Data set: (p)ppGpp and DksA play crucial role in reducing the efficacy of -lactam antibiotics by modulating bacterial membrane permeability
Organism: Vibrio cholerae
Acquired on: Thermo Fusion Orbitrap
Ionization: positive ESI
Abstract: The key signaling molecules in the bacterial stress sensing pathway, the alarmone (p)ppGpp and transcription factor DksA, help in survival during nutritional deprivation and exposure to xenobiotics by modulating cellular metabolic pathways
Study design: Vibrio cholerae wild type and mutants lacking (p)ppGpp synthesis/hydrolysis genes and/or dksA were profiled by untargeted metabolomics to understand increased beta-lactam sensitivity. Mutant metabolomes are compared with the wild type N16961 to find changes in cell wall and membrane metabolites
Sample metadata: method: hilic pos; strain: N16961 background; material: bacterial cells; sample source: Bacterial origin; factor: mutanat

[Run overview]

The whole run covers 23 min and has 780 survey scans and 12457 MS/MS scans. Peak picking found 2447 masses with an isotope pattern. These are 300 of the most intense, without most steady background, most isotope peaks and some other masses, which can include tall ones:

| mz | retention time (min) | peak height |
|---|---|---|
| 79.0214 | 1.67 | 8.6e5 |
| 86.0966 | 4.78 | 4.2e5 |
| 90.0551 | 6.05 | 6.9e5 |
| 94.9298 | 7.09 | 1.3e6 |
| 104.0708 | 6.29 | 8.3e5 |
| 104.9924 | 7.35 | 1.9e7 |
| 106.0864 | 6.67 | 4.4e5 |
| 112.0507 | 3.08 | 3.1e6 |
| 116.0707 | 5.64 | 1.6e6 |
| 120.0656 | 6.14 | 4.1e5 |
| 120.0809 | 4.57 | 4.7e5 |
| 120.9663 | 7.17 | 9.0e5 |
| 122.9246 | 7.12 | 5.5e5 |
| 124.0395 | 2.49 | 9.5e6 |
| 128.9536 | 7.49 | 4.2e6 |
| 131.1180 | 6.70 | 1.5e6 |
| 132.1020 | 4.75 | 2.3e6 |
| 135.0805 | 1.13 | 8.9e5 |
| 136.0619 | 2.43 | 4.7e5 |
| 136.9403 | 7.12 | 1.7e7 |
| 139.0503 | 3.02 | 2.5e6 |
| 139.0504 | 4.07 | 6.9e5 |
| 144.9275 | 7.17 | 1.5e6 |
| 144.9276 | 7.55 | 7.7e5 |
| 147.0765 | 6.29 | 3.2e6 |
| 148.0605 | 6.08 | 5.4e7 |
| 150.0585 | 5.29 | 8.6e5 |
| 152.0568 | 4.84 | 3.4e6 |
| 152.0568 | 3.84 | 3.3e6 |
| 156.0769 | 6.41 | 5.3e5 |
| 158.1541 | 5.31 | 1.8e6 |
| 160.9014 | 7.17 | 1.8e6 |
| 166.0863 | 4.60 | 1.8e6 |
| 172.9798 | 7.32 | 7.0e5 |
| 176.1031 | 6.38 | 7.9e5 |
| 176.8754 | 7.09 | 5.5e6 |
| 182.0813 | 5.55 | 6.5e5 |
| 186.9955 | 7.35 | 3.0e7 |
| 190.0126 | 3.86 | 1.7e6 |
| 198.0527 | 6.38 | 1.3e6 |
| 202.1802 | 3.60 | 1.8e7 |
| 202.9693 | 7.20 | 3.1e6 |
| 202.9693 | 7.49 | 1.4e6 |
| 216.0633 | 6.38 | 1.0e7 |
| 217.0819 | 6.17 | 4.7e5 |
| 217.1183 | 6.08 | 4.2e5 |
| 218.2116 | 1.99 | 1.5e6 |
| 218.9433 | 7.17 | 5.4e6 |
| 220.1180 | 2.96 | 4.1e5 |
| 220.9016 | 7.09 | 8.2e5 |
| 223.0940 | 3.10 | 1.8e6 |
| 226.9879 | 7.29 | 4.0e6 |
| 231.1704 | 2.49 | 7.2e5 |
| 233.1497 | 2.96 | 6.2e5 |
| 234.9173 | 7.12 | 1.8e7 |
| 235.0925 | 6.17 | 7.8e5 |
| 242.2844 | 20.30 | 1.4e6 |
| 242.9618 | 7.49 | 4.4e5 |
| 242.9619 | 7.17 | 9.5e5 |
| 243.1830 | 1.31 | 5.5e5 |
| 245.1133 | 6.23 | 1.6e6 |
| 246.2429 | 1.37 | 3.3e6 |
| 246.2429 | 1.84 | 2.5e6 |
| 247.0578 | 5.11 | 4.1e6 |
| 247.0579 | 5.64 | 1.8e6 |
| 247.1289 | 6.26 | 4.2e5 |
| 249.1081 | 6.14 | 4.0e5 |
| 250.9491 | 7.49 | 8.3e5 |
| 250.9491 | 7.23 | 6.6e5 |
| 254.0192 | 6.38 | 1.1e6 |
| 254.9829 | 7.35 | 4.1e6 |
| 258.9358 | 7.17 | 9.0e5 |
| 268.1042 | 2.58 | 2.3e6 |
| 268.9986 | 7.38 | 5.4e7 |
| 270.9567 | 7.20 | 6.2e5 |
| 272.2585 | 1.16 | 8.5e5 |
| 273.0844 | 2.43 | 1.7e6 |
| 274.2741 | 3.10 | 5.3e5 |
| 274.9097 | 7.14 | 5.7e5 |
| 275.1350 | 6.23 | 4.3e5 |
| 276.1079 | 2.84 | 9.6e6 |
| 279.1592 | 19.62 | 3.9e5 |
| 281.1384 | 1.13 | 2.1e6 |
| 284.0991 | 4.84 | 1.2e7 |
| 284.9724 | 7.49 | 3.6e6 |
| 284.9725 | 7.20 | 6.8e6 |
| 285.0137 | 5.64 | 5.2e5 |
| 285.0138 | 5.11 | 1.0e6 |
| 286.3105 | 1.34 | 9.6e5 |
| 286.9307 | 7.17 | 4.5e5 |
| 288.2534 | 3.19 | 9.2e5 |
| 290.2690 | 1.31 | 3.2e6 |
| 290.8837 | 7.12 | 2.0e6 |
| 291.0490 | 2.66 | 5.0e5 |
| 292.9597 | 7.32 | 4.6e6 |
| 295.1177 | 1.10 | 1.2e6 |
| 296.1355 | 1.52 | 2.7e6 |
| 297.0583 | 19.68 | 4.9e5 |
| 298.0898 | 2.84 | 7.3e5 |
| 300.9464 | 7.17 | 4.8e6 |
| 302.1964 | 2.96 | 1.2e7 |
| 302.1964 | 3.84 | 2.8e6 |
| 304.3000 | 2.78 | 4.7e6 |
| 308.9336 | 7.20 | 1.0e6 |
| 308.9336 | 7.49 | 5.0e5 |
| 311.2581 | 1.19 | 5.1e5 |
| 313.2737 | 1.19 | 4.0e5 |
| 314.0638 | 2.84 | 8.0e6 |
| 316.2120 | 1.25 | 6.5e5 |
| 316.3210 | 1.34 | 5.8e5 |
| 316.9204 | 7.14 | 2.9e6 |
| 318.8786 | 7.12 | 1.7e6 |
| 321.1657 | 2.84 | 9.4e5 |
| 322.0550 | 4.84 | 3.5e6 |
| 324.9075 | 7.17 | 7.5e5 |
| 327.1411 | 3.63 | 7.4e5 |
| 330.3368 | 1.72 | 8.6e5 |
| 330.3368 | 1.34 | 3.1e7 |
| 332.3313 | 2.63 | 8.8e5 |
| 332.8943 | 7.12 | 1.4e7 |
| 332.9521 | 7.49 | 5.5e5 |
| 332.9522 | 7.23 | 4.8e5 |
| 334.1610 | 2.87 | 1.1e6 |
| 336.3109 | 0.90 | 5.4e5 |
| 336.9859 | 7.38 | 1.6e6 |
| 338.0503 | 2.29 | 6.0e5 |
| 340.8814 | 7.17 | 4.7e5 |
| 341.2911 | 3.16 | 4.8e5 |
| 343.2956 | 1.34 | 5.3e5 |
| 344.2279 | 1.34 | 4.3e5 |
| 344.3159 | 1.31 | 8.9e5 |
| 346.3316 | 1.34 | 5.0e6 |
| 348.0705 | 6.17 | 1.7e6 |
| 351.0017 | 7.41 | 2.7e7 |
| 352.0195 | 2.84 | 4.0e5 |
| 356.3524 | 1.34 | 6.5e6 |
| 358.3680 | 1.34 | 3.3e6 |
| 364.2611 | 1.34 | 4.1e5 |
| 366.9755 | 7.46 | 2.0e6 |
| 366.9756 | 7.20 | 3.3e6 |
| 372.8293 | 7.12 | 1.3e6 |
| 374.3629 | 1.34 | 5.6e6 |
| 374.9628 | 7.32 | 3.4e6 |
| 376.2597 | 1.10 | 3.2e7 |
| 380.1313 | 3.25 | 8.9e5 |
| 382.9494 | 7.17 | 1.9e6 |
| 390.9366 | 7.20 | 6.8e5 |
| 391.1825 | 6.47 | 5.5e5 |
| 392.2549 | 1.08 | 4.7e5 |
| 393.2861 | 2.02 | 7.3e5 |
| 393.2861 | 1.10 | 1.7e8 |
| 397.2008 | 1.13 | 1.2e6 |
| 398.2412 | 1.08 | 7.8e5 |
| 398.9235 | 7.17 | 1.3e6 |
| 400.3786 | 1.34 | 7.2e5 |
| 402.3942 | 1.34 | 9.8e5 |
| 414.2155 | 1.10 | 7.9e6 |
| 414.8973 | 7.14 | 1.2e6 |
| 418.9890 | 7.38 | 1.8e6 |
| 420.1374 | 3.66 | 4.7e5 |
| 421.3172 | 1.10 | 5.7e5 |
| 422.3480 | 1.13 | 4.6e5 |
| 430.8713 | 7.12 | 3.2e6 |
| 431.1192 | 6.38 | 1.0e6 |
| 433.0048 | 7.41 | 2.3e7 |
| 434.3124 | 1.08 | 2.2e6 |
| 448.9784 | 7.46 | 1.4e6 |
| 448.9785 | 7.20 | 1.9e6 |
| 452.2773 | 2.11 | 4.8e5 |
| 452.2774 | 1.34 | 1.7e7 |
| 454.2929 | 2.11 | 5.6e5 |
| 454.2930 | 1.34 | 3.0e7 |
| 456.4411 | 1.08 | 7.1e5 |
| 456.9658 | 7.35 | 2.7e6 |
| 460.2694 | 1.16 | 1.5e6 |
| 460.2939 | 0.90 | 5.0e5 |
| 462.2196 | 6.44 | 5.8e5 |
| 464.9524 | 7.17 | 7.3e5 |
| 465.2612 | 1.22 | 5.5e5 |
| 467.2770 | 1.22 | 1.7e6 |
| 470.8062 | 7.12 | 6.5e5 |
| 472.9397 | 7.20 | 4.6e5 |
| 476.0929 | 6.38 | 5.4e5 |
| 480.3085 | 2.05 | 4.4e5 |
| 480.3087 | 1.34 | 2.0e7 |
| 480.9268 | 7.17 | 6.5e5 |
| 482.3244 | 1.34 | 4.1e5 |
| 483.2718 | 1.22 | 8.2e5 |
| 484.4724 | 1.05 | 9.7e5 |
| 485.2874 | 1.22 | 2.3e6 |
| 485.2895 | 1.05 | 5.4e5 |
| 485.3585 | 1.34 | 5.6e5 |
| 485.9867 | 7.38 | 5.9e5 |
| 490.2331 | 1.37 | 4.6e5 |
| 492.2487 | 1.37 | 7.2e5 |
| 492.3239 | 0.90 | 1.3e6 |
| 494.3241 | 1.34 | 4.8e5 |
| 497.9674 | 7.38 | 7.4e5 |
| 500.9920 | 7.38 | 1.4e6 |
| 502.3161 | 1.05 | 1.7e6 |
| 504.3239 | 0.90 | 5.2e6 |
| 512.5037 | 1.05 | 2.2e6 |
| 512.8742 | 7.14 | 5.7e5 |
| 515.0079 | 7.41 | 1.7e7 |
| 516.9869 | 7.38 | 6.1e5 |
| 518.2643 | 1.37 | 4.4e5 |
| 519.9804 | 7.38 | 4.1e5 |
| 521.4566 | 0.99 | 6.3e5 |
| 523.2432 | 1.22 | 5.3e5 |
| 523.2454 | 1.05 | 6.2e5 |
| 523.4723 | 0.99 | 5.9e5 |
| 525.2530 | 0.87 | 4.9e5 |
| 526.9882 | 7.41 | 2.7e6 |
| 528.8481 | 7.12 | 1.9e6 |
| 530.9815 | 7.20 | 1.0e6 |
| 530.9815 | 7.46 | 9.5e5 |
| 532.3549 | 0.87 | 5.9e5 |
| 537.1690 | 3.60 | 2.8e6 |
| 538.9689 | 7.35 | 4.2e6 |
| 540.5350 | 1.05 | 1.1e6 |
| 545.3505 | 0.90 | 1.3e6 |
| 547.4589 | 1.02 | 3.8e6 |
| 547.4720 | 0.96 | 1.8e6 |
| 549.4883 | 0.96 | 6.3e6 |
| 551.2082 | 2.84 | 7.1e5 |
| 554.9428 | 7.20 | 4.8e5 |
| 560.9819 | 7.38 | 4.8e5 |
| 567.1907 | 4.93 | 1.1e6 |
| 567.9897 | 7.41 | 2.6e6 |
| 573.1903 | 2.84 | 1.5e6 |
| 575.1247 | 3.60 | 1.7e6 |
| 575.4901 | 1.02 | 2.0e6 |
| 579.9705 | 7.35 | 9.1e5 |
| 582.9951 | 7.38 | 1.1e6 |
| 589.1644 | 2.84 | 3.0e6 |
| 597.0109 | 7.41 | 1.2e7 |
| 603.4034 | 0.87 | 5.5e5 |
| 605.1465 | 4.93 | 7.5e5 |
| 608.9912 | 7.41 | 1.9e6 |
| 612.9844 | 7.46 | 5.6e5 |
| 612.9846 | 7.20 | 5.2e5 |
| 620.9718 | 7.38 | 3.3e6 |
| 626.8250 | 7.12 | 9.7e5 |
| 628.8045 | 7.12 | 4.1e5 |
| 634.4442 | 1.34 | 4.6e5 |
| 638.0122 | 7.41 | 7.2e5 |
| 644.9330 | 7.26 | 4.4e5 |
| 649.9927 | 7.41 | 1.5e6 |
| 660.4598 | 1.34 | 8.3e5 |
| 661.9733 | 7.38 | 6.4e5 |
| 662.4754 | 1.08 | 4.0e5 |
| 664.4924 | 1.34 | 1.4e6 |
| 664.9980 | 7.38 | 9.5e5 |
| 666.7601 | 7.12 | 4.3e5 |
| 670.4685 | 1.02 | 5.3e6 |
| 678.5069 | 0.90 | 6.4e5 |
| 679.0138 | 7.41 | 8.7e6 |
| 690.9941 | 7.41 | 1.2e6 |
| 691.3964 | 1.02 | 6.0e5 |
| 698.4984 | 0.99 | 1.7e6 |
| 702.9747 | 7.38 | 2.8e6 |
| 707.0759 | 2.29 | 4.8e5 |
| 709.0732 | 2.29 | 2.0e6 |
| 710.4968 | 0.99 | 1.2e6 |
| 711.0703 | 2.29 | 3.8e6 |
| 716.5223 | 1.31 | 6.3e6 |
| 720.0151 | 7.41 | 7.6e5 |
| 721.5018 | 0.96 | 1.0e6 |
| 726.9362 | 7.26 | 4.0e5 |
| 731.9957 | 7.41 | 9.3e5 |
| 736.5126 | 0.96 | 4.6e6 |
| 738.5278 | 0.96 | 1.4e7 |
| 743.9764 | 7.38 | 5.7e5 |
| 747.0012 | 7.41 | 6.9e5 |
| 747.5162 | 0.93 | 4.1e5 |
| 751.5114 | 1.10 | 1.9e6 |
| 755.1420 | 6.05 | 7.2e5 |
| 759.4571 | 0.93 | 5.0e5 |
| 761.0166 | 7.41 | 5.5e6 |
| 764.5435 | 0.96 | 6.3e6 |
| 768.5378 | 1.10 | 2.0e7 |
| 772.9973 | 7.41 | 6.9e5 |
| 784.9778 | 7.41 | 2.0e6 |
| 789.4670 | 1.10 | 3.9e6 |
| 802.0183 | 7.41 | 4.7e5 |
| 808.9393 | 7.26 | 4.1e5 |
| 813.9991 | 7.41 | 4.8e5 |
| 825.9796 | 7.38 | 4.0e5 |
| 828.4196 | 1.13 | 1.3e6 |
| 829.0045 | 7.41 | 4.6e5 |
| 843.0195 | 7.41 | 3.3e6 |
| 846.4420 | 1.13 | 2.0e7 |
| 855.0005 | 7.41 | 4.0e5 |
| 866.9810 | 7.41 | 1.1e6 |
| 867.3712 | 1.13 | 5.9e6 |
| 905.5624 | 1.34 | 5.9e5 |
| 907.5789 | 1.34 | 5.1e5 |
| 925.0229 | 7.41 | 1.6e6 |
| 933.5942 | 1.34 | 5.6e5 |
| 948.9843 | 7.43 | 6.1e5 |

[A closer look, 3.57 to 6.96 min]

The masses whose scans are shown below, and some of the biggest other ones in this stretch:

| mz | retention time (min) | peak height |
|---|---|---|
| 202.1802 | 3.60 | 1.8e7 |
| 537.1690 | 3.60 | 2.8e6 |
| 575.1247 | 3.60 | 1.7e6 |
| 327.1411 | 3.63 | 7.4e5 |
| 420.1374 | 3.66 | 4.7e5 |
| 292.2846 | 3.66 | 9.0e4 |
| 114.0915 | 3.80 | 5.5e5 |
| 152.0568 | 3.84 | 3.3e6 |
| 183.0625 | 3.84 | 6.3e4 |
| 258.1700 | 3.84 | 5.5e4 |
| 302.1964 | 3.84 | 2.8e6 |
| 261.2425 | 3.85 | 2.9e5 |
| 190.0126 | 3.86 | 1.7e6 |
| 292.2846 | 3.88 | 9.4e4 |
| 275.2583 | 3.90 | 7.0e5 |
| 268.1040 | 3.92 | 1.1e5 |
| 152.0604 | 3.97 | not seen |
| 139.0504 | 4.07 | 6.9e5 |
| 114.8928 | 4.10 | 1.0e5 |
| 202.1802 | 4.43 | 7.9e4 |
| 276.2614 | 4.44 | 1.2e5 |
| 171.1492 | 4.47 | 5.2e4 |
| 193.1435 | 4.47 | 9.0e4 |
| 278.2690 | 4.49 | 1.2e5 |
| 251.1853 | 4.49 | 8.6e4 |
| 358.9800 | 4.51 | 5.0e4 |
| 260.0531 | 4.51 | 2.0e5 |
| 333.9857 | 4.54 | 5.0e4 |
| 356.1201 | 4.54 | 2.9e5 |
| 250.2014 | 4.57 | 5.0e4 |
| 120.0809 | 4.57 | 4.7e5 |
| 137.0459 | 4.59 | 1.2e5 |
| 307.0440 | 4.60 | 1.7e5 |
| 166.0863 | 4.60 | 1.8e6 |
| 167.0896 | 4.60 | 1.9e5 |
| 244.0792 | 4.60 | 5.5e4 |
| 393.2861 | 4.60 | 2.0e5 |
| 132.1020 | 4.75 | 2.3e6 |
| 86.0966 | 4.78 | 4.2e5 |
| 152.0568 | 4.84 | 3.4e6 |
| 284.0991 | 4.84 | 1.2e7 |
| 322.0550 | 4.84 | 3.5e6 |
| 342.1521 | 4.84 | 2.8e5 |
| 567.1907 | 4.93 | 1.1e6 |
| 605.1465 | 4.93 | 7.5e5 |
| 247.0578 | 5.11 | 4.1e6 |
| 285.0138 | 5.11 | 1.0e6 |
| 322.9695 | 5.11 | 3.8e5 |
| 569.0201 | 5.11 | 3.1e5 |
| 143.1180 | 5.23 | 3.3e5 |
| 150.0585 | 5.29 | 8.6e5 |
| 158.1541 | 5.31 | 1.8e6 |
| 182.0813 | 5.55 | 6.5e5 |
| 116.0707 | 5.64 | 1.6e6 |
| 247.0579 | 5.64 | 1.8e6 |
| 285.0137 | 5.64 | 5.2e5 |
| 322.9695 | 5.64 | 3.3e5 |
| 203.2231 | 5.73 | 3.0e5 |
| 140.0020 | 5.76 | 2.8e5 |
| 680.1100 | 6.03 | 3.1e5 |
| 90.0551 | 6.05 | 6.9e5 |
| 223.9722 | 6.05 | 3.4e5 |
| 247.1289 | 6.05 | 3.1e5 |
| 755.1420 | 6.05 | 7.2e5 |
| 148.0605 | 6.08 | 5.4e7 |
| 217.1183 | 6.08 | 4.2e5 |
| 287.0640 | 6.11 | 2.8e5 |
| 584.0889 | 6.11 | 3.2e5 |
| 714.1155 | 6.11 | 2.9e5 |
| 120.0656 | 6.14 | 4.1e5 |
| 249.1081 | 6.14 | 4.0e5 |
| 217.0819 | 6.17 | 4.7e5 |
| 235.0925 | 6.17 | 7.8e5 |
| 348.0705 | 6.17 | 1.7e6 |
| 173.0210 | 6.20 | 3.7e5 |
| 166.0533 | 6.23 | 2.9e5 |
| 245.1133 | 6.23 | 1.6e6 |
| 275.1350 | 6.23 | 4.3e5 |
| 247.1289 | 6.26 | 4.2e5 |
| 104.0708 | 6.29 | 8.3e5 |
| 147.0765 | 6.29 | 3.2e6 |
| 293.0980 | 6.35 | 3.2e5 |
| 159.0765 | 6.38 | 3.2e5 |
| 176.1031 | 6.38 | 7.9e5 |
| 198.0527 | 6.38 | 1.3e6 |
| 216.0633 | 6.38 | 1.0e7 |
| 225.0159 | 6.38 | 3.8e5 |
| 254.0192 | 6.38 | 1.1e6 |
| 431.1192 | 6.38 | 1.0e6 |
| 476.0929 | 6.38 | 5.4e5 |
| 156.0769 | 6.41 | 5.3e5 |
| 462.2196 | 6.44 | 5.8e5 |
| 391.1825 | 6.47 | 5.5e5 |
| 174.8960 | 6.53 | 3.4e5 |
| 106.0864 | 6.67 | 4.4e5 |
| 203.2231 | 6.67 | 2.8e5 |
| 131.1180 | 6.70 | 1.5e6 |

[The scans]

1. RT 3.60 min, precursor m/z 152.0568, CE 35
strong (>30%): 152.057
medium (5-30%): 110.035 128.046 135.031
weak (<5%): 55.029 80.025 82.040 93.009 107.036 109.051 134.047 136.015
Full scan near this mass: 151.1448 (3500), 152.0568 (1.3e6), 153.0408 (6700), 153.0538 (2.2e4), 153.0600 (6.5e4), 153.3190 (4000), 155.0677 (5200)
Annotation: guanine, C5H5N5O, [M+H]+, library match (level 2). SMILES Nc1nc2nc[nH]c2c(=O)[nH]1. (Imidazopyrimidines).
Annotated peaks: 109.051 = C4H5N4+ (HNCO lost) | 110.035 = C4H4N3O+ (CH2N2 lost) | 134.047 = C5H4N5+ (H2O lost) | 135.031 = C5H3N4O+ (NH3 lost) | 152.057 = C5H6N5O+ precursor

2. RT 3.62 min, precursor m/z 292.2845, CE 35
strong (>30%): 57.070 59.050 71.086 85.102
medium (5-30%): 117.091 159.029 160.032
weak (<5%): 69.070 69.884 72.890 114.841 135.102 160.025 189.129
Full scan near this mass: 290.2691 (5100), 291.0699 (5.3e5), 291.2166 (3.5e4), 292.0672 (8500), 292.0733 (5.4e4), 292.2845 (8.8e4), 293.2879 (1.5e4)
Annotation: C16H38NO3+; most likely C16H34O3 as [M+NH4]+. No structure assigned.
Annotated peaks: 57.070 = C4H9+ | 59.050 = C3H7O+ | 71.086 = C5H11+ | 85.102 = C6H13+ | 117.091 = C6H13O2+ | 135.102 = C6H15O3+ (C10H23N lost)

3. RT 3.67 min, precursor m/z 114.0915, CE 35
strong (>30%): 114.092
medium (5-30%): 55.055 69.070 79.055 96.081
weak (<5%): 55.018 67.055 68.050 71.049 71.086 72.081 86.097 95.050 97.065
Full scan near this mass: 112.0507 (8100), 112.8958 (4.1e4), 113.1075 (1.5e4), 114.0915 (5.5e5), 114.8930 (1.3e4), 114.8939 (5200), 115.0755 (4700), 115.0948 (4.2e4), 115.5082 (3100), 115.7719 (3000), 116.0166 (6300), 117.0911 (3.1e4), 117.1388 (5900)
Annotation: Composition C6H12NO+; not identified further.
Annotated peaks: 55.018 = C3H3O+ (C3H9N lost) | 55.055 = C4H7+ (C2H5NO lost) | 67.055 = C5H7+ (CH5NO lost) | 68.050 = C4H6N+ (C2H6O lost) | 69.070 = C5H9+ (CH3NO lost) | 71.049 = C4H7O+ (C2H5N lost) | 71.086 = C5H11+ (HNCO lost) | 72.081 = C4H10N+ (C2H2O lost) | 79.055 = C6H7+ (H2O + NH3 lost) | 86.097 = C5H12N+ (CO lost) | 96.081 = C6H10N+ (H2O lost) | 97.065 = C6H9O+ (NH3 lost) | 114.092 = C6H12NO+ precursor

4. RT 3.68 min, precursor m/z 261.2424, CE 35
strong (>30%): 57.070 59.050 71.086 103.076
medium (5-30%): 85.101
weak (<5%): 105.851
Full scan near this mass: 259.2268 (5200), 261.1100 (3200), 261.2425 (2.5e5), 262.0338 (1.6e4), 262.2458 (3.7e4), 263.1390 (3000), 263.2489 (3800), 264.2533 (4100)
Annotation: C15H33O3+; most likely C15H32O3 as [M+H]+. No structure assigned.
Structure candidates for C15H32O3 [M+H]+, most likely first: 45% 1-[2-(2-methoxyethoxy)ethoxy]decane, CCCCCCCCCCOCCOCCOC | 55% none of these
Annotated peaks: 57.070 = C4H9+ | 59.050 = C3H7O+ | 71.086 = C5H11+ (C10H22O3 lost) | 85.101 = C6H13+ (C9H20O3 lost) | 103.076 = C5H11O2+ (C10H22O lost)

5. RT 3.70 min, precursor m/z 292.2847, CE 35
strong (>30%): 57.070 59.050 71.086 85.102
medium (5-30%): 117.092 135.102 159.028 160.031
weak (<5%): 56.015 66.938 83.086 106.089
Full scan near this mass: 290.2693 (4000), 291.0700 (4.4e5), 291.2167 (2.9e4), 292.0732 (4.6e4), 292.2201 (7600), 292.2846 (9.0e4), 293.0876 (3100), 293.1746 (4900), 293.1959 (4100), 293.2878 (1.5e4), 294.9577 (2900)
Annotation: C16H38NO3+; most likely C16H34O3 as [M+NH4]+. No structure assigned.
Annotated peaks: 57.070 = C4H9+ | 59.050 = C3H7O+ | 71.086 = C5H11+ | 85.102 = C6H13+ | 117.092 = C6H13O2+ | 135.102 = C6H15O3+ (C10H23N lost)

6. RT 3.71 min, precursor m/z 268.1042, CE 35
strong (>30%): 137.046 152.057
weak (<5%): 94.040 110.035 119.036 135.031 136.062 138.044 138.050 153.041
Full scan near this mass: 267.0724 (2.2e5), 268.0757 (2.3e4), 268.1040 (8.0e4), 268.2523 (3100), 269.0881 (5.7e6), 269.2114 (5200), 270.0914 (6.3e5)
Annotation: C10H14N5O4+; most likely C10H13N5O4 as [M+H]+. No structure assigned. Likely class: Purine nucleosides.
Structure candidates for C10H13N5O4 [M+H]+, most likely first: 14% 2'-Deoxyguanosine, N=c1nc(O)c2ncn(C3CC(O)C(CO)O3)c2[nH]1 | 86% none of these
Annotated peaks: 137.046 = C5H5N4O+ (C5H9NO3 lost) | 152.057 = C5H6N5O+ (C5H8O3 lost)

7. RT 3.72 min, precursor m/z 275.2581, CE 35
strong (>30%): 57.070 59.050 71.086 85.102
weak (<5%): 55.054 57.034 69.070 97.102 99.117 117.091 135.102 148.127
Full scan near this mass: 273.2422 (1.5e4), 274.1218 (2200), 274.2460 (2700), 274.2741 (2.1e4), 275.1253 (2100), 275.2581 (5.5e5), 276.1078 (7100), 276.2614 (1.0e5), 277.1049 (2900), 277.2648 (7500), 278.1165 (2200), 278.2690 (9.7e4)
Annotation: C16H35O3+; most likely C16H34O3 as [M+H]+. No structure assigned.
Structure candidates for C16H34O3 [M+H]+, most likely first: 11% 1-(1-decoxypropan-2-yloxy)propan-2-ol, CCCCCCCCCCOCC(C)OCC(C)O | 8% CC(C)CCCC(C)CCOCC(C)OCC(C)O (in silico) | 81% none of these
Annotated peaks: 57.070 = C4H9+ | 59.050 = C3H7O+ | 71.086 = C5H11+ | 85.102 = C6H13+ (C10H22O3 lost) | 117.091 = C6H13O2+ (C10H22O lost)

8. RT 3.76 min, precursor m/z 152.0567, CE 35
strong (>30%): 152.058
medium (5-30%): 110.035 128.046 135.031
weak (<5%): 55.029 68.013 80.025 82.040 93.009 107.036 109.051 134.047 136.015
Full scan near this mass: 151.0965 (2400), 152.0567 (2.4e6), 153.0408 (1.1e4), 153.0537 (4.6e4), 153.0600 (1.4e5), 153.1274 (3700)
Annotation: [M+H]+, C5H5N5O, Nc1nc2nc[nH]c2c(=O)[nH]1, guanine [level 2]. Compound class: Organoheterocyclic compounds > Imidazopyrimidines.
Annotated peaks: 109.051 = C4H5N4+ (HNCO lost) | 110.035 = C4H4N3O+ (CH2N2 lost) | 134.047 = C5H4N5+ (H2O lost) | 135.031 = C5H3N4O+ (NH3 lost) | 152.058 = C5H6N5O+ precursor

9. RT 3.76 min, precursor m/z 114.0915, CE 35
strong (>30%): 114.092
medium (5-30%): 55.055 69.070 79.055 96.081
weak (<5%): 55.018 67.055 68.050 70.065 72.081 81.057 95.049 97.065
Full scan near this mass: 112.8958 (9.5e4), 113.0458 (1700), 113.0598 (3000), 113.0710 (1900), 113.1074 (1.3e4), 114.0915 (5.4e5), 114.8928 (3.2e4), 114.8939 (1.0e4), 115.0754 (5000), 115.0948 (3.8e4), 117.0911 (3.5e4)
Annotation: Composition C6H12NO+; not identified further.
Annotated peaks: 55.018 = C3H3O+ (C3H9N lost) | 55.055 = C4H7+ (C2H5NO lost) | 67.055 = C5H7+ (CH5NO lost) | 68.050 = C4H6N+ (C2H6O lost) | 69.070 = C5H9+ (CH3NO lost) | 70.065 = C4H8N+ (C2H4O lost) | 72.081 = C4H10N+ (C2H2O lost) | 79.055 = C6H7+ (H2O + NH3 lost) | 96.081 = C6H10N+ (H2O lost) | 97.065 = C6H9O+ (NH3 lost) | 114.092 = C6H12NO+ precursor

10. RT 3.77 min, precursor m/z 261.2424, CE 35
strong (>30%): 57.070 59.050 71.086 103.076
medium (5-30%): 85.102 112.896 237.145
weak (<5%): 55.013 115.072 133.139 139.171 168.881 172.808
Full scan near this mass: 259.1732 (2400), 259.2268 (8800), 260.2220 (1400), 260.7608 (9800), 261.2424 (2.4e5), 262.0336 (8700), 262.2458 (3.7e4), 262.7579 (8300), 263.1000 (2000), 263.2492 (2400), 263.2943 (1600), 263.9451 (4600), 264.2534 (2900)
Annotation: C15H33O3+; most likely C15H32O3 as [M+H]+. No structure assigned.
Structure candidates for C15H32O3 [M+H]+, most likely first: 45% 1-[2-(2-methoxyethoxy)ethoxy]decane, CCCCCCCCCCOCCOCCOC | 55% none of these
Annotated peaks: 57.070 = C4H9+ | 59.050 = C3H7O+ | 71.086 = C5H11+ (C10H22O3 lost) | 85.102 = C6H13+ (C9H20O3 lost) | 103.076 = C5H11O2+ (C10H22O lost)

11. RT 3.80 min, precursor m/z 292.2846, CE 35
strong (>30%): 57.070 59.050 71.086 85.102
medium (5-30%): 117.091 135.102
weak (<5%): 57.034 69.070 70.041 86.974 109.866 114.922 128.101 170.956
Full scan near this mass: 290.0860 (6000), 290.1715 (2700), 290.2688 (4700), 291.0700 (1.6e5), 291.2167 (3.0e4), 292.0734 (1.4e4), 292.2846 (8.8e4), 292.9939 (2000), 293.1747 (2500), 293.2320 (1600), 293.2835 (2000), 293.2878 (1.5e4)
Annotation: C16H38NO3+; most likely C16H34O3 as [M+NH4]+. No structure assigned.
Annotated peaks: 57.070 = C4H9+ | 59.050 = C3H7O+ | 71.086 = C5H11+ | 85.102 = C6H13+ | 117.091 = C6H13O2+ | 135.102 = C6H15O3+ (C10H23N lost)

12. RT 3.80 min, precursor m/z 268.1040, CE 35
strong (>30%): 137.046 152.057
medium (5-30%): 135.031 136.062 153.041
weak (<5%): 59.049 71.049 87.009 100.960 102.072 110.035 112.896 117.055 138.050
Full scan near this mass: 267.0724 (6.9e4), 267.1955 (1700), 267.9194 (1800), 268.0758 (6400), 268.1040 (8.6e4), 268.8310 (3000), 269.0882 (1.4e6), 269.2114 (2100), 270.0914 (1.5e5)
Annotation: C10H14N5O4+; most likely C10H13N5O4 as [M+H]+. No structure assigned. Likely class: Purine nucleosides.
Structure candidates for C10H13N5O4 [M+H]+, most likely first: 14% 2'-Deoxyguanosine, N=c1nc(O)c2ncn(C3CC(O)C(CO)O3)c2[nH]1 | 86% none of these
Annotated peaks: 135.031 = C5H3N4O+ (C5H11NO3 lost) | 136.062 = C5H6N5+ (C5H8O4 lost) | 137.046 = C5H5N4O+ (C5H9NO3 lost) | 152.057 = C5H6N5O+ (C5H8O3 lost) | 153.041 = C5H5N4O2+ (C5H9NO2 lost)

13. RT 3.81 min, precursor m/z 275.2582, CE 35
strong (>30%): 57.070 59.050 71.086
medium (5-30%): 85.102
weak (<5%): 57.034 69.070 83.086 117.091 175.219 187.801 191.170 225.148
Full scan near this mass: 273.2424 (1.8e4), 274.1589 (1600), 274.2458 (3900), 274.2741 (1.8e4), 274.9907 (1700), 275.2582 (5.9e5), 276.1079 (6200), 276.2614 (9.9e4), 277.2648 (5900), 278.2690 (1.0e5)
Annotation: C16H35O3+; most likely C16H34O3 as [M+H]+. No structure assigned.
Structure candidates for C16H34O3 [M+H]+, most likely first: 11% 1-(1-decoxypropan-2-yloxy)propan-2-ol, CCCCCCCCCCOCC(C)OCC(C)O | 8% CC(C)CCCC(C)CCOCC(C)OCC(C)O (in silico) | 81% none of these
Annotated peaks: 57.070 = C4H9+ | 59.050 = C3H7O+ | 71.086 = C5H11+ | 85.102 = C6H13+ (C10H22O3 lost) | 117.091 = C6H13O2+ (C10H22O lost)

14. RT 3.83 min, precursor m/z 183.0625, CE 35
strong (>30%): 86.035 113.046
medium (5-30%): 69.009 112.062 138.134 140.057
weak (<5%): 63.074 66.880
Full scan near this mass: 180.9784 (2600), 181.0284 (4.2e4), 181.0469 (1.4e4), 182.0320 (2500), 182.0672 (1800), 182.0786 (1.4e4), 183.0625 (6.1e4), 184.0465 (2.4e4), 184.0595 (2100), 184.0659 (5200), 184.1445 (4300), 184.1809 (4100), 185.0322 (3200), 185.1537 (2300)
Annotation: C5H7N6O2+; most likely C5H6N6O2 as [M+H]+. No structure assigned.
Annotated peaks: 69.009 = C2HN2O+ (C3H6N4O lost)

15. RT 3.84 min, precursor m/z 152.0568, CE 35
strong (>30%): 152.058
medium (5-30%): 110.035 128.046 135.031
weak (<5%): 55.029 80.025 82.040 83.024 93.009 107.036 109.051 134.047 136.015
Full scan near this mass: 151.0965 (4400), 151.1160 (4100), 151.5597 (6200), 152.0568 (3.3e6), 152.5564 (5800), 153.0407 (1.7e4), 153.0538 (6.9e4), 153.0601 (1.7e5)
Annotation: [M+H]+, C5H5N5O, Nc1nc2nc[nH]c2c(=O)[nH]1, guanine [level 2].
Annotated peaks: 109.051 = C4H5N4+ (HNCO lost) | 110.035 = C4H4N3O+ (CH2N2 lost) | 134.047 = C5H4N5+ (H2O lost) | 135.031 = C5H3N4O+ (NH3 lost) | 152.058 = C5H6N5O+ precursor

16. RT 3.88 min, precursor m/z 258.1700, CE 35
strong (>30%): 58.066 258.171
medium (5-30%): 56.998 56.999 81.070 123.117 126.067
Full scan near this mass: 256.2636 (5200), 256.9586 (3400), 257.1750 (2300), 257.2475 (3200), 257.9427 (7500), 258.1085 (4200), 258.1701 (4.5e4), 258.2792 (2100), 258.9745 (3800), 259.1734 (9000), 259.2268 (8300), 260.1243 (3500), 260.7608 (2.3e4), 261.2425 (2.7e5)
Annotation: C13H24NO4+; most likely C13H23NO4 as [M+H]+. No structure assigned.
Structure candidates for C13H23NO4 [M+H]+, most likely first: 22% 4-oxo-4-(2,2,6,6-tetramethylpiperidin-4-yl)oxybutanoic acid, CC1(C)CC(OC(=O)CCC(=O)O)CC(C)(C)N1 | 7% COC(=O)CC(=O)OC1CC(C)(C)NC(C)(C)C1 | 71% none of these
Annotated peaks: 56.998 = C2HO2+ | 58.066 = C3H8N+ | 81.070 = C6H9+ (C7H15NO4 lost) | 123.117 = C9H15+ (C4H9NO4 lost) | 258.171 = C13H24NO4+ precursor

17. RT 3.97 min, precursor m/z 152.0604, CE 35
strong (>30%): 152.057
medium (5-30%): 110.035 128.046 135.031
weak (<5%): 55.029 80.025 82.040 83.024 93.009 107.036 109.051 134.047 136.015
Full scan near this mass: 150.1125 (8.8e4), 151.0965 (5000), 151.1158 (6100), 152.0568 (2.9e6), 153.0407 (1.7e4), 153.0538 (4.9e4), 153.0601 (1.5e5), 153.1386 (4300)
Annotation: No confident formula. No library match.

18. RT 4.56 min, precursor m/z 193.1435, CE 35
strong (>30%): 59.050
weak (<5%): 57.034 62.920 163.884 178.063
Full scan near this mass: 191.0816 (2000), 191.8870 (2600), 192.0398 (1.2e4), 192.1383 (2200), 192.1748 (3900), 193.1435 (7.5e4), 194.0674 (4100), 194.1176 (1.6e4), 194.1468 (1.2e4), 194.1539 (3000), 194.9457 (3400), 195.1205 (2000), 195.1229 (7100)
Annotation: C9H21O4+; most likely C9H20O4 as [M+H]+. No structure assigned.
Annotated peaks: 57.034 = C3H5O+ | 59.050 = C3H7O+ (C6H14O3 lost)

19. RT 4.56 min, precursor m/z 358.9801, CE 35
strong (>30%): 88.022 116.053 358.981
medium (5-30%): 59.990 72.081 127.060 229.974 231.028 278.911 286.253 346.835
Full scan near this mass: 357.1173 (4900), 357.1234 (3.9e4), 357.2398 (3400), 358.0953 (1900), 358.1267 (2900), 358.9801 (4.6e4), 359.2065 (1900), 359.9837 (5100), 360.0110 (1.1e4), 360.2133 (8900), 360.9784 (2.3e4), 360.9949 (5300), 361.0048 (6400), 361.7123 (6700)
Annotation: Likely aluminium adduct ion: AlC15H8O7S+.

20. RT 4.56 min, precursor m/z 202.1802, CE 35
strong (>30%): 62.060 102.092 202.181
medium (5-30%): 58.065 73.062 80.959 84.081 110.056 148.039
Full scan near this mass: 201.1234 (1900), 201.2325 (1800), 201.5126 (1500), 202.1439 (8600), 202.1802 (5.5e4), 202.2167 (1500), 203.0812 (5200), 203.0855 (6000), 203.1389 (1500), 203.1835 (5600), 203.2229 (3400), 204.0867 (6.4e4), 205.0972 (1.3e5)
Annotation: [M+H]+ of C11H23NO2; best candidate, uncertain: 4-Hydroxy-1-(2-hydroxyethyl)-2,2,6,6-tetramethylpiperidine, CC1(C)CC(O)CC(C)(C)N1CCO.
Structure candidates for C11H23NO2 [M+H]+, most likely first: 65% 4-Hydroxy-1-(2-hydroxyethyl)-2,2,6,6-tetramethylpiperidine, CC1(C)CC(O)CC(C)(C)N1CCO | 4% 1-(2-hydroxyethyl)-2,2,5,6-tetramethylpiperidin-4-ol, CC1C(O)CC(C)(C)N(CCO)C1C | 31% none of these
Annotated peaks: 58.065 = C3H8N+ (C8H16O2 lost) | 62.060 = C2H8NO+ (C9H16O lost) | 84.081 = C5H10N+ (C6H14O2 lost) | 102.092 = C5H12NO+ (C6H12O lost) | 202.181 = C11H24NO2+ precursor

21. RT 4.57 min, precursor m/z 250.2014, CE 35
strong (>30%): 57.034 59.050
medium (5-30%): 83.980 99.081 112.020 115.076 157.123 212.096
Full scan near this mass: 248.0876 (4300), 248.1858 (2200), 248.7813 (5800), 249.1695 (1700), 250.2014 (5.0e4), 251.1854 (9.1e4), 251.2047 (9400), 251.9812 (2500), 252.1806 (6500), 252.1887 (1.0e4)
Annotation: Ion formula probably C12H28NO4+.
Structure candidates for C12H24O4 [M+NH4]+, most likely first: 31% C=CCOCC(C)OCC(C)OCC(C)O | 5% 2-[2-(2-prop-2-enoxypropoxy)propoxy]propan-1-ol, C=CCOC(C)COC(C)COC(C)CO | 64% none of these
Annotated peaks: 57.034 = C3H5O+ | 59.050 = C3H7O+ (C9H21NO3 lost) | 99.081 = C6H11O+ | 115.076 = C6H11O2+ | 157.123 = C9H17O2+

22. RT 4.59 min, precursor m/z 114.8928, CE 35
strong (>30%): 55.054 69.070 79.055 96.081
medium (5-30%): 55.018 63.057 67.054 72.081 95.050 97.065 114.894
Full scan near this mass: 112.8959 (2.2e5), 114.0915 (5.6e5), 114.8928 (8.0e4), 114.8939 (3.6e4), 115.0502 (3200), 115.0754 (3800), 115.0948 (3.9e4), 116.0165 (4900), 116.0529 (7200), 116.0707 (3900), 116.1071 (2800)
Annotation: No confident formula. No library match. The spectrum may be mixed.

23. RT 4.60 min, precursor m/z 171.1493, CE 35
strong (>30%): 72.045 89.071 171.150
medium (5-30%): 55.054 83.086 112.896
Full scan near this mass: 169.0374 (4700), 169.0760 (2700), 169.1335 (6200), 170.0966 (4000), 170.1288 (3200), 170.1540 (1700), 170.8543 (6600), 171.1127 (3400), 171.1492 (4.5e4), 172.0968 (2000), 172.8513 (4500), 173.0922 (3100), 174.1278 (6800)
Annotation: [M+H]+ of C9H18N2O; best candidate, uncertain: 3-Cyclohexyl-1,1-dimethylurea, CN(C)C(=O)NC1CCCCC1.
Structure candidates for C9H18N2O [M+H]+, most likely first: 60% 3-Cyclohexyl-1,1-dimethylurea, CN(C)C(=O)NC1CCCCC1 | 5% N,N,4,4,6-pentamethyl-5,6-dihydro-1,3-oxazin-2-amine, CC1CC(C)(C)N=C(N(C)C)O1 | 35% none of these
Annotated peaks: 55.054 = C4H7+ (C5H12N2O lost) | 72.045 = C3H6NO+ (C6H13N lost) | 83.086 = C6H11+ (C3H8N2O lost) | 89.071 = C3H9N2O+ (C6H10 lost) | 171.150 = C9H19N2O+ precursor

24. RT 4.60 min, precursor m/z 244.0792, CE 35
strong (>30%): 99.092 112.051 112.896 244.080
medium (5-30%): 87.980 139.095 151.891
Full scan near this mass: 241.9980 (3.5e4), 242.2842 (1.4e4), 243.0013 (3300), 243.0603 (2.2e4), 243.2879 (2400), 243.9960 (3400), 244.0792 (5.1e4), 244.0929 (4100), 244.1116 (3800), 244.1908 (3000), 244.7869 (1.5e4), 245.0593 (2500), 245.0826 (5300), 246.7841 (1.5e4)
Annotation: Composition C8H15NNaO6+; not identified further. This ion alone may not settle the call.

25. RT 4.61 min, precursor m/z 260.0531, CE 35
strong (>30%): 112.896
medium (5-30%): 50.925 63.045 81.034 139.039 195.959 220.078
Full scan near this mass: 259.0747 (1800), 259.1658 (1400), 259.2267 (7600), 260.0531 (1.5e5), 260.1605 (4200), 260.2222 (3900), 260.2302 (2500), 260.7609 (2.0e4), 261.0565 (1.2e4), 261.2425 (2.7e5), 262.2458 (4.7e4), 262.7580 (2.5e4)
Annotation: Ion formula probably C6H15NO8P+. This scan alone may not settle the call. Much of the strong signal is not assigned to this ion.

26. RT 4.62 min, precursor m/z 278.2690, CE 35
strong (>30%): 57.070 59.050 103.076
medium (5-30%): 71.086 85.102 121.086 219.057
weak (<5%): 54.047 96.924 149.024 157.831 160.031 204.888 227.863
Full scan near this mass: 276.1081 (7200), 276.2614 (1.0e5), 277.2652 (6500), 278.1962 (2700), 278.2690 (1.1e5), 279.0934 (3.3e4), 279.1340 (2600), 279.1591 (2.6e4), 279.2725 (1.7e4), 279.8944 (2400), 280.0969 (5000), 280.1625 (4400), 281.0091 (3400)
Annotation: [M+NH4]+ of C15H32O3; a weak lead is 1-[2-(2-methoxyethoxy)ethoxy]decane, CCCCCCCCCCOCCOCCOC or something close to it. Likely class: Organooxygen compounds.
Annotated peaks: 57.070 = C4H9+ | 59.050 = C3H7O+ | 71.086 = C5H11+ | 85.102 = C6H13+ | 103.076 = C5H11O2+ | 121.086 = C5H13O3+ (C10H23N lost)

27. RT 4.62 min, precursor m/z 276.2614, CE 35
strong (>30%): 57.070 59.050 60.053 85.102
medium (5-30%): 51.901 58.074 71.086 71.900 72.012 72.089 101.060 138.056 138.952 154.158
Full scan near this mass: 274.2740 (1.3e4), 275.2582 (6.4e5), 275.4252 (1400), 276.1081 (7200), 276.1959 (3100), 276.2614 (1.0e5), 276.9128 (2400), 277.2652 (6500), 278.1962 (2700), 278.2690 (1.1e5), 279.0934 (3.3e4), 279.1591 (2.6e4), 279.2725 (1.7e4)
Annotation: C16H35O3+; most likely C16H34O3 as [M+H]+. No structure assigned. The selected precursor is its M+1 isotope peak.

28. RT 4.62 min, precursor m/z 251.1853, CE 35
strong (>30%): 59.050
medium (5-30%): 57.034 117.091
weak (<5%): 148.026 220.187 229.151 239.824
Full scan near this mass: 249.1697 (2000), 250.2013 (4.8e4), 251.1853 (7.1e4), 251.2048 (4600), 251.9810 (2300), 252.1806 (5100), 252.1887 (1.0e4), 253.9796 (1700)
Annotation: [M+H]+ of C12H26O5; a weak lead is Tetrapropylene glycol, CC(O)COC(C)COC(C)COC(C)CO or something close to it. Likely class: Organooxygen compounds.
Structure candidates for C12H26O5 [M+H]+, most likely first: 38% Tetrapropylene glycol, CC(O)COC(C)COC(C)COC(C)CO | 7% CC(O)COCC(C)OC(C)COCC(C)O | 6% 1-[2-[2-(2-hydroxypropoxy)propoxy]propoxy]propan-2-ol, CC(O)COCC(C)OCC(C)OCC(C)O | 4% 3-[3-[3-(3-hydroxypropoxy)propoxy]propoxy]propan-1-ol, OCCCOCCCOCCCOCCCO | 45% none of these
Annotated peaks: 57.034 = C3H5O+ | 59.050 = C3H7O+ (C9H20O4 lost) | 117.091 = C6H13O2+ (C6H14O3 lost)

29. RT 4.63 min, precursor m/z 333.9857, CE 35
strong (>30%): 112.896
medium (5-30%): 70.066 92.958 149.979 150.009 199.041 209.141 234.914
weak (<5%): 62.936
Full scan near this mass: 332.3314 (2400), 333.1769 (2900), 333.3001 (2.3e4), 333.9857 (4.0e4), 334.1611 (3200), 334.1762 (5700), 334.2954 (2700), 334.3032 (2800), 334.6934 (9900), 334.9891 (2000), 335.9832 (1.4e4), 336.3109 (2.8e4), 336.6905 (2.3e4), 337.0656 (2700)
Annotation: Reads as inorganic or metal-containing ion. The spectrum may be mixed.

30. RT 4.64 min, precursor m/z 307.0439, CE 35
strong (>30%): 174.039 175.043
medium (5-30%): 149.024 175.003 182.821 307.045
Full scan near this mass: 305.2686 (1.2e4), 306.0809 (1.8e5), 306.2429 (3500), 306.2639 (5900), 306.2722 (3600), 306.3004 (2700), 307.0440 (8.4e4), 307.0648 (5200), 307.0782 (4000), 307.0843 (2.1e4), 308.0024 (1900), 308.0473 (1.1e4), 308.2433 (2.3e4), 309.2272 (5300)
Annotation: [M+K]+ of C10H12N4O5; best candidate, uncertain: Inosine, O=c1nc[nH]c2c1ncn2C1OC(CO)C(O)C1O. This ion alone may not settle the call.
Annotated peaks: 174.039 = C4H6N4O4+• | 175.003 = C5H4KN4O+ (C5H8O4 lost) | 307.045 = C10H12KN4O5+ precursor

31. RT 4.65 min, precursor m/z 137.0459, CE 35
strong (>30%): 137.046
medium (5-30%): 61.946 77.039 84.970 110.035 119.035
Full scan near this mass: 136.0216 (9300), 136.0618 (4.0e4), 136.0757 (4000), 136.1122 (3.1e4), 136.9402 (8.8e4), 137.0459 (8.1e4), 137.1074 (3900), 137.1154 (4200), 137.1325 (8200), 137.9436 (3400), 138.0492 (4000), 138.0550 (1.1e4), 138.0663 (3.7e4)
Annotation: [M+H]+ of C5H4N4O; a weak lead is Allopurinol, Oc1ncnc2n[nH]cc12 or something close to it. The spectrum may be mixed.
Structure candidates for C5H4N4O [M+H]+, most likely first: 49% Allopurinol, Oc1ncnc2n[nH]cc12 | 15% Hypoxanthine, Oc1ncnc2nc[nH]c12 | 36% none of these
Annotated peaks: 110.035 = C4H4N3O+ (HCN lost) | 119.035 = C5H3N4+ (H2O lost) | 137.046 = C5H5N4O+ precursor

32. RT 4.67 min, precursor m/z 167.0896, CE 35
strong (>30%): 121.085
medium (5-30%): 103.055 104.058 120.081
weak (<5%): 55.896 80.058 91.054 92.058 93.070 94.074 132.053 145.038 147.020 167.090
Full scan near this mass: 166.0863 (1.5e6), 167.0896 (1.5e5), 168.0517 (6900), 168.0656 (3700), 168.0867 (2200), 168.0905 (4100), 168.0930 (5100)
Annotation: Composition C9H12NO2+; not identified further. The selected precursor is its M+1 isotope peak.

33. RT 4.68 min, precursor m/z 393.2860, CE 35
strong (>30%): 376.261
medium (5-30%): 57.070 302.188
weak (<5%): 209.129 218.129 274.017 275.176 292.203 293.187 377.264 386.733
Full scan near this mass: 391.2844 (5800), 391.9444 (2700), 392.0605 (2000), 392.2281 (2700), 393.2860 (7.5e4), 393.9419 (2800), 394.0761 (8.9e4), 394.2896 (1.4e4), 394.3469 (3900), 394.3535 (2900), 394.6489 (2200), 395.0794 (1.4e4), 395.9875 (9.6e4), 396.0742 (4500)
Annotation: [M+NH4]+ of C21H33N3O3; best candidate, uncertain: CC(C)(C)C(=O)Nc1cc(NC(=O)C(C)(C)C)cc(NC(=O)C(C)(C)C)c1. Likely class: Benzene and substituted derivatives.
Structure candidates for C21H33N3O3 [M+NH4]+, most likely first: 66% CC(C)(C)C(=O)Nc1cc(NC(=O)C(C)(C)C)cc(NC(=O)C(C)(C)C)c1 | 5% N-[3,5-bis(2-methylbutanoylamino)phenyl]-2-methylbutanamide, CCC(C)C(=O)Nc1cc(NC(=O)C(C)CC)cc(NC(=O)C(C)CC)c1 | 29% none of these
Annotated peaks: 57.070 = C4H9+ | 209.129 = C11H17N2O2+ (C10H20N2O lost) | 376.261 = C21H34N3O3+ (NH3 lost)

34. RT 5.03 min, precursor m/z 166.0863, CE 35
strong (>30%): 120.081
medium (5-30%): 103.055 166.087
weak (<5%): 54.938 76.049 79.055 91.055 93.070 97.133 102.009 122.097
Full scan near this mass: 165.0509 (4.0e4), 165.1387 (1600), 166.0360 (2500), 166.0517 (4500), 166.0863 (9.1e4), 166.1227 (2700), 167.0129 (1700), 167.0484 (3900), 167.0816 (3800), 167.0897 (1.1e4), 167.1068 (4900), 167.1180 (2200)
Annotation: Neutral formula C9H11NO2 ([M+H]+); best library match Phenylalanine, SMILES C(=O)(O)C(N)Cc1ccccc1.
Annotated peaks: 79.055 = C6H7+ from *c1ccccc1 | 91.055 = C7H7+ benzyl/tropylium | 93.070 = C7H9+ from *Cc1ccccc1 | 103.055 = C8H7+ (CH5NO2 lost) | 120.081 = C8H10N+ phenylalanine immonium | 166.087 = C9H12NO2+ precursor

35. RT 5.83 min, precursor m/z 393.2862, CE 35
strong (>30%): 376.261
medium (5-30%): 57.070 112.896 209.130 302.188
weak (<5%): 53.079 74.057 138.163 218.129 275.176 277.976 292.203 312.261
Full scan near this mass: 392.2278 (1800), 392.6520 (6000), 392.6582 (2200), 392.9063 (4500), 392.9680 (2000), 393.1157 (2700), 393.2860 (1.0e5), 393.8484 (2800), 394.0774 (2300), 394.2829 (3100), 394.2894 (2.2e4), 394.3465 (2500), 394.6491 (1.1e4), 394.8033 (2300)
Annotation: [M+NH4]+ of C21H33N3O3; a weak lead is CC(C)(C)C(=O)Nc1cc(NC(=O)C(C)(C)C)cc(NC(=O)C(C)(C)C)c1 or something close to it.
Structure candidates for C21H33N3O3 [M+NH4]+, most likely first: 36% CC(C)(C)C(=O)Nc1cc(NC(=O)C(C)(C)C)cc(NC(=O)C(C)(C)C)c1 | 64% none of these
Annotated peaks: 57.070 = C4H9+ | 209.130 = C11H17N2O2+ (C10H20N2O lost) | 376.261 = C21H34N3O3+ (NH3 lost)

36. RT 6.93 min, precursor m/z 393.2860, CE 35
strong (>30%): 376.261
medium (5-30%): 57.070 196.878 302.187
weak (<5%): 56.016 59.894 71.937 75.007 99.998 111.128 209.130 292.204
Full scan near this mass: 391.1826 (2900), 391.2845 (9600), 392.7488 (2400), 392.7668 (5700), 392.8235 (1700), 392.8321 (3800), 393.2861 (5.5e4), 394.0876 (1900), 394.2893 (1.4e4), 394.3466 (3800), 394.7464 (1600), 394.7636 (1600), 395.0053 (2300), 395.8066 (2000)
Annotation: [M+NH4]+ of C21H33N3O3; a weak lead is CC(C)(C)C(=O)Nc1cc(NC(=O)C(C)(C)C)cc(NC(=O)C(C)(C)C)c1 or something close to it. Likely class: Benzene and substituted derivatives.
Structure candidates for C21H33N3O3 [M+NH4]+, most likely first: 36% CC(C)(C)C(=O)Nc1cc(NC(=O)C(C)(C)C)cc(NC(=O)C(C)(C)C)c1 | 64% none of these
Annotated peaks: 57.070 = C4H9+ | 209.130 = C11H17N2O2+ (C10H20N2O lost) | 292.204 = C16H26N3O2+ (C5H11NO lost) | 376.261 = C21H34N3O3+ (NH3 lost)

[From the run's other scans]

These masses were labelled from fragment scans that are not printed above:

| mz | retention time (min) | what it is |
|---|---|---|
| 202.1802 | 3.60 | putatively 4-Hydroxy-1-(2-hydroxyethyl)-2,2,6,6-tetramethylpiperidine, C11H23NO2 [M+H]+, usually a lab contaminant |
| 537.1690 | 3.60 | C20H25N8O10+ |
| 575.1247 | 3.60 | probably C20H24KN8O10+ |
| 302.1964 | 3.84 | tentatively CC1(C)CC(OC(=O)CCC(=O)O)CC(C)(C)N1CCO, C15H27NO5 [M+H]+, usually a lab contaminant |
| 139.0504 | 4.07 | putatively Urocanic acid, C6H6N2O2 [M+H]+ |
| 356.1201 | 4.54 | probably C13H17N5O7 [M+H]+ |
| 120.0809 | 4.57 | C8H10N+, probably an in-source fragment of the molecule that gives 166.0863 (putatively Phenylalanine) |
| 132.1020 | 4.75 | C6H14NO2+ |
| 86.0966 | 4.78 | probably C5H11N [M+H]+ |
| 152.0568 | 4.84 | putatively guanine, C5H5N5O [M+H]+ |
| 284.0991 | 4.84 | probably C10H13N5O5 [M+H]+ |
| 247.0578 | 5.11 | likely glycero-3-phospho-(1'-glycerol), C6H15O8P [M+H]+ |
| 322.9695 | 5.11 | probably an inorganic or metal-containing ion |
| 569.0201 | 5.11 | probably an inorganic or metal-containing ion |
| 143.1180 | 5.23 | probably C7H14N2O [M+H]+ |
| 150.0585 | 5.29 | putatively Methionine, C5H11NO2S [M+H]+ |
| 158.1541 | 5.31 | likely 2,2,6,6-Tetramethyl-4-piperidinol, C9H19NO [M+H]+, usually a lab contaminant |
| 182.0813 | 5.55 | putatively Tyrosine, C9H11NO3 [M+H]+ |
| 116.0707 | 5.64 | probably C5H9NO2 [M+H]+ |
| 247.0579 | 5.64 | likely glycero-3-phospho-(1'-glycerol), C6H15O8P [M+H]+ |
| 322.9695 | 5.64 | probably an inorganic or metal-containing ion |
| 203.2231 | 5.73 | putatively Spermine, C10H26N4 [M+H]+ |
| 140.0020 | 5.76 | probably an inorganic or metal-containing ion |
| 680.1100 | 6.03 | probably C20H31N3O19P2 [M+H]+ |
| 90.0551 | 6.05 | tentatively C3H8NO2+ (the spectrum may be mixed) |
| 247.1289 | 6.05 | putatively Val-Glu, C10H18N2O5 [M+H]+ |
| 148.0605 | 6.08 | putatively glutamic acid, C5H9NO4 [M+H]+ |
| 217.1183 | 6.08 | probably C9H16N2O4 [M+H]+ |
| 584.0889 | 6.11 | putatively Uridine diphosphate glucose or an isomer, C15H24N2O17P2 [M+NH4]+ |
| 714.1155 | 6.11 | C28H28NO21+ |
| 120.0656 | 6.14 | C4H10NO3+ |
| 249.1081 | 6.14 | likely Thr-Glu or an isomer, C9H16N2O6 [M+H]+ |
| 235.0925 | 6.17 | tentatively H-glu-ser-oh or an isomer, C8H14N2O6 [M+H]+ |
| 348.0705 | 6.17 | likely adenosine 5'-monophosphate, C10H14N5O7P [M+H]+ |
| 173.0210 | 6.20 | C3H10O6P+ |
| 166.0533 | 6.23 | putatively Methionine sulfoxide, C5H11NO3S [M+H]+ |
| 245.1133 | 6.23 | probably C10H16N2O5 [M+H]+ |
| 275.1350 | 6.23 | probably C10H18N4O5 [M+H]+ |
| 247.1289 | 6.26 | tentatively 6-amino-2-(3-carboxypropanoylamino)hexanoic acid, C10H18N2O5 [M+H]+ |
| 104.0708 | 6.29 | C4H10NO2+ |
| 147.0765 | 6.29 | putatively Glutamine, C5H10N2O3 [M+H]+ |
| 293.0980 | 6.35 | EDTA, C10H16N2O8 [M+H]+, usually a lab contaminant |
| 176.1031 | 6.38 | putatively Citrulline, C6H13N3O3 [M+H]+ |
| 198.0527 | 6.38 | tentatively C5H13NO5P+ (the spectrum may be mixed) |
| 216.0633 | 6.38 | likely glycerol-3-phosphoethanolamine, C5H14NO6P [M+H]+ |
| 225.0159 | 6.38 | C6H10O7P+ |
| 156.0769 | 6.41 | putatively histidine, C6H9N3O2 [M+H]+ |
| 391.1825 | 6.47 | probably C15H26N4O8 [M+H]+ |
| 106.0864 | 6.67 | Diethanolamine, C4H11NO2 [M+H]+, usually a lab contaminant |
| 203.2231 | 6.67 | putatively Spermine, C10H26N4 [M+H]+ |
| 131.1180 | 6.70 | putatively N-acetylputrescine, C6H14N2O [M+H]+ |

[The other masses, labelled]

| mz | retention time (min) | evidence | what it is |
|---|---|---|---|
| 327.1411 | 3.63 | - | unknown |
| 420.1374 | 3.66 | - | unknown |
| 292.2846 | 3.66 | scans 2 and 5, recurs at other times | probably C16H34O3 [M+NH4]+ (perhaps background, or a peak's tail) |
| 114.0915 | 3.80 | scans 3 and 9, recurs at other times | C6H12NO+ (perhaps background, or a peak's tail) |
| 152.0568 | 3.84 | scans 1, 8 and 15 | putatively guanine, C5H5N5O [M+H]+ |
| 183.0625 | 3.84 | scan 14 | probably C5H6N6O2 [M+H]+ |
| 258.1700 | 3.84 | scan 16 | probably C13H23NO4 [M+H]+ |
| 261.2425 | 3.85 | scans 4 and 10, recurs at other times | probably C15H32O3 [M+H]+ (perhaps background, or a peak's tail) |
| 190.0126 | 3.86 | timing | probably [M+K]+ of the molecule that gives 152.0568 (putatively guanine) |
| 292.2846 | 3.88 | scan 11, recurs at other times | probably C16H34O3 [M+NH4]+ (perhaps background, or a peak's tail) |
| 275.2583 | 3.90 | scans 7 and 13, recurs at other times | probably C16H34O3 [M+H]+ (perhaps background, or a peak's tail) |
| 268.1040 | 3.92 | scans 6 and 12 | probably C10H13N5O4 [M+H]+ |
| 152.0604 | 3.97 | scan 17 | unknown |
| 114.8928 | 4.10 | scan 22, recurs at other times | unknown (perhaps background, or a peak's tail) |
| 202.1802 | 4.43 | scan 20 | tentatively 4-Hydroxy-1-(2-hydroxyethyl)-2,2,6,6-tetramethylpiperidine, C11H23NO2 [M+H]+, usually a lab contaminant |
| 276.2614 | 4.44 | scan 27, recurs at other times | perhaps an isotope peak of C16H35O3+ (perhaps background, or a peak's tail) |
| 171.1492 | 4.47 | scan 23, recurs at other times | tentatively 3-Cyclohexyl-1,1-dimethylurea, C9H18N2O [M+H]+ (perhaps background, or a peak's tail) |
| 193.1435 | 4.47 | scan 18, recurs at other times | probably C9H20O4 [M+H]+ (perhaps background, or a peak's tail) |
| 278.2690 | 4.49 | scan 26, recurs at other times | tentatively 1-[2-(2-methoxyethoxy)ethoxy]decane or an isomer, C15H32O3 [M+NH4]+, usually a lab contaminant (perhaps background, or a peak's tail) |
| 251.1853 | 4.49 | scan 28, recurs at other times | tentatively Tetrapropylene glycol or an isomer, C12H26O5 [M+H]+, usually a lab contaminant (perhaps background, or a peak's tail) |
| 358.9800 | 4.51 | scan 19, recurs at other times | probably an aluminium adduct ion (perhaps background, or a peak's tail) |
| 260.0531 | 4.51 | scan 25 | tentatively C6H15NO8P+ (the spectrum may be mixed) |
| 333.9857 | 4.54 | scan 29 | probably an inorganic or metal-containing ion |
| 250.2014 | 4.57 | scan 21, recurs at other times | tentatively C12H28NO4+ (perhaps background, or a peak's tail) |
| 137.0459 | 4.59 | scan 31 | tentatively Allopurinol or an isomer, C5H4N4O [M+H]+ (the spectrum may be mixed) |
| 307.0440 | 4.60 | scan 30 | tentatively Inosine, C10H12N4O5 [M+K]+ |
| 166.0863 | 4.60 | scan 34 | putatively Phenylalanine, C9H11NO2 [M+H]+ |
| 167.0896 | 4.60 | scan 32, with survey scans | probably an isotope peak of 166.0863 |
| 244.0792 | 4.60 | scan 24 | probably C8H15NNaO6+ |
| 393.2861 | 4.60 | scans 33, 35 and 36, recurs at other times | tentatively CC(C)(C)C(=O)Nc1cc(NC(=O)C(C)(C)C)cc(NC(=O)C(C)(C)C)c1, C21H33N3O3 [M+NH4]+, usually a lab contaminant (perhaps background, or a peak's tail) |
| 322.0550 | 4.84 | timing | probably [M+K]+ of the molecule that gives 284.0991 (C10H13N5O5) |
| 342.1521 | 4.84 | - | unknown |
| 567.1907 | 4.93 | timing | probably [2M+H]+ of the molecule that gives 284.0991 (C10H13N5O5) |
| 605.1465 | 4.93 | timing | probably [2M+K]+ of the molecule that gives 284.0991 (C10H13N5O5) |
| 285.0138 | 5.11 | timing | probably [M+K]+ of the molecule that gives 247.0578 (likely glycero-3-phospho-(1'-glycerol)) |
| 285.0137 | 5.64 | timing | probably [M+K]+ of the molecule that gives 247.0579 (likely glycero-3-phospho-(1'-glycerol)) |
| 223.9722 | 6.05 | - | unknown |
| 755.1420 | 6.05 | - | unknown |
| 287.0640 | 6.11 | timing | probably [M+K]+ of the molecule that gives 249.1081 (likely Thr-Glu or an isomer) |
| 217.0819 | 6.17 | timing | probably [M+H-H2O]+ of the molecule that gives 235.0925 (tentatively H-glu-ser-oh or an isomer) |
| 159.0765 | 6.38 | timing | probably [M+H-NH3]+ of the molecule that gives 176.1031 (putatively Citrulline) |
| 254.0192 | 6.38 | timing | probably [M+K]+ of the molecule that gives 216.0633 (likely glycerol-3-phosphoethanolamine) |
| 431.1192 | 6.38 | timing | probably [2M+H]+ of the molecule that gives 216.0633 (likely glycerol-3-phosphoethanolamine) |
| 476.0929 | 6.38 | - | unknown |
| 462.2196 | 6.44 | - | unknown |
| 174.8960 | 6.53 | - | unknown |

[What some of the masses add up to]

- At 3.84 min, 2 masses probably come from one molecule, putatively guanine (C5H5N5O): 152.0568 [M+H]+ and 190.0126 [M+K]+.
- At 4.60 min, 2 masses probably come from one molecule, putatively Phenylalanine (C9H11NO2): 166.0863 [M+H]+ and 120.0809 fragment.
- At 4.84 min, 4 masses probably come from one molecule, C10H13N5O5: 284.0991 [M+H]+, 322.0550 [M+K]+, 567.1907 [2M+H]+ and 605.1465 [2M+K]+.
- At 5.11 min, 2 masses probably come from one molecule, likely glycero-3-phospho-(1'-glycerol) (C6H15O8P): 247.0578 [M+H]+ and 285.0138 [M+K]+.
- At 5.64 min, 2 masses probably come from one molecule, likely glycero-3-phospho-(1'-glycerol) (C6H15O8P): 247.0579 [M+H]+ and 285.0137 [M+K]+.
- At 6.14 min, 2 masses probably come from one molecule, likely Thr-Glu or an isomer (C9H16N2O6): 249.1081 [M+H]+ and 287.0640 [M+K]+.
- At 6.17 min, 2 masses probably come from one molecule, tentatively H-glu-ser-oh or an isomer (C8H14N2O6): 235.0925 [M+H]+ and 217.0819 [M+H-H2O]+.
- At 6.38 min, 3 masses probably come from one molecule, likely glycerol-3-phosphoethanolamine (C5H14NO6P): 216.0633 [M+H]+, 254.0192 [M+K]+ and 431.1192 [2M+H]+.
- At 6.38 min, 2 masses probably come from one molecule, putatively Citrulline (C6H13N3O3): 176.1031 [M+H]+ and 159.0765 [M+H-NH3]+.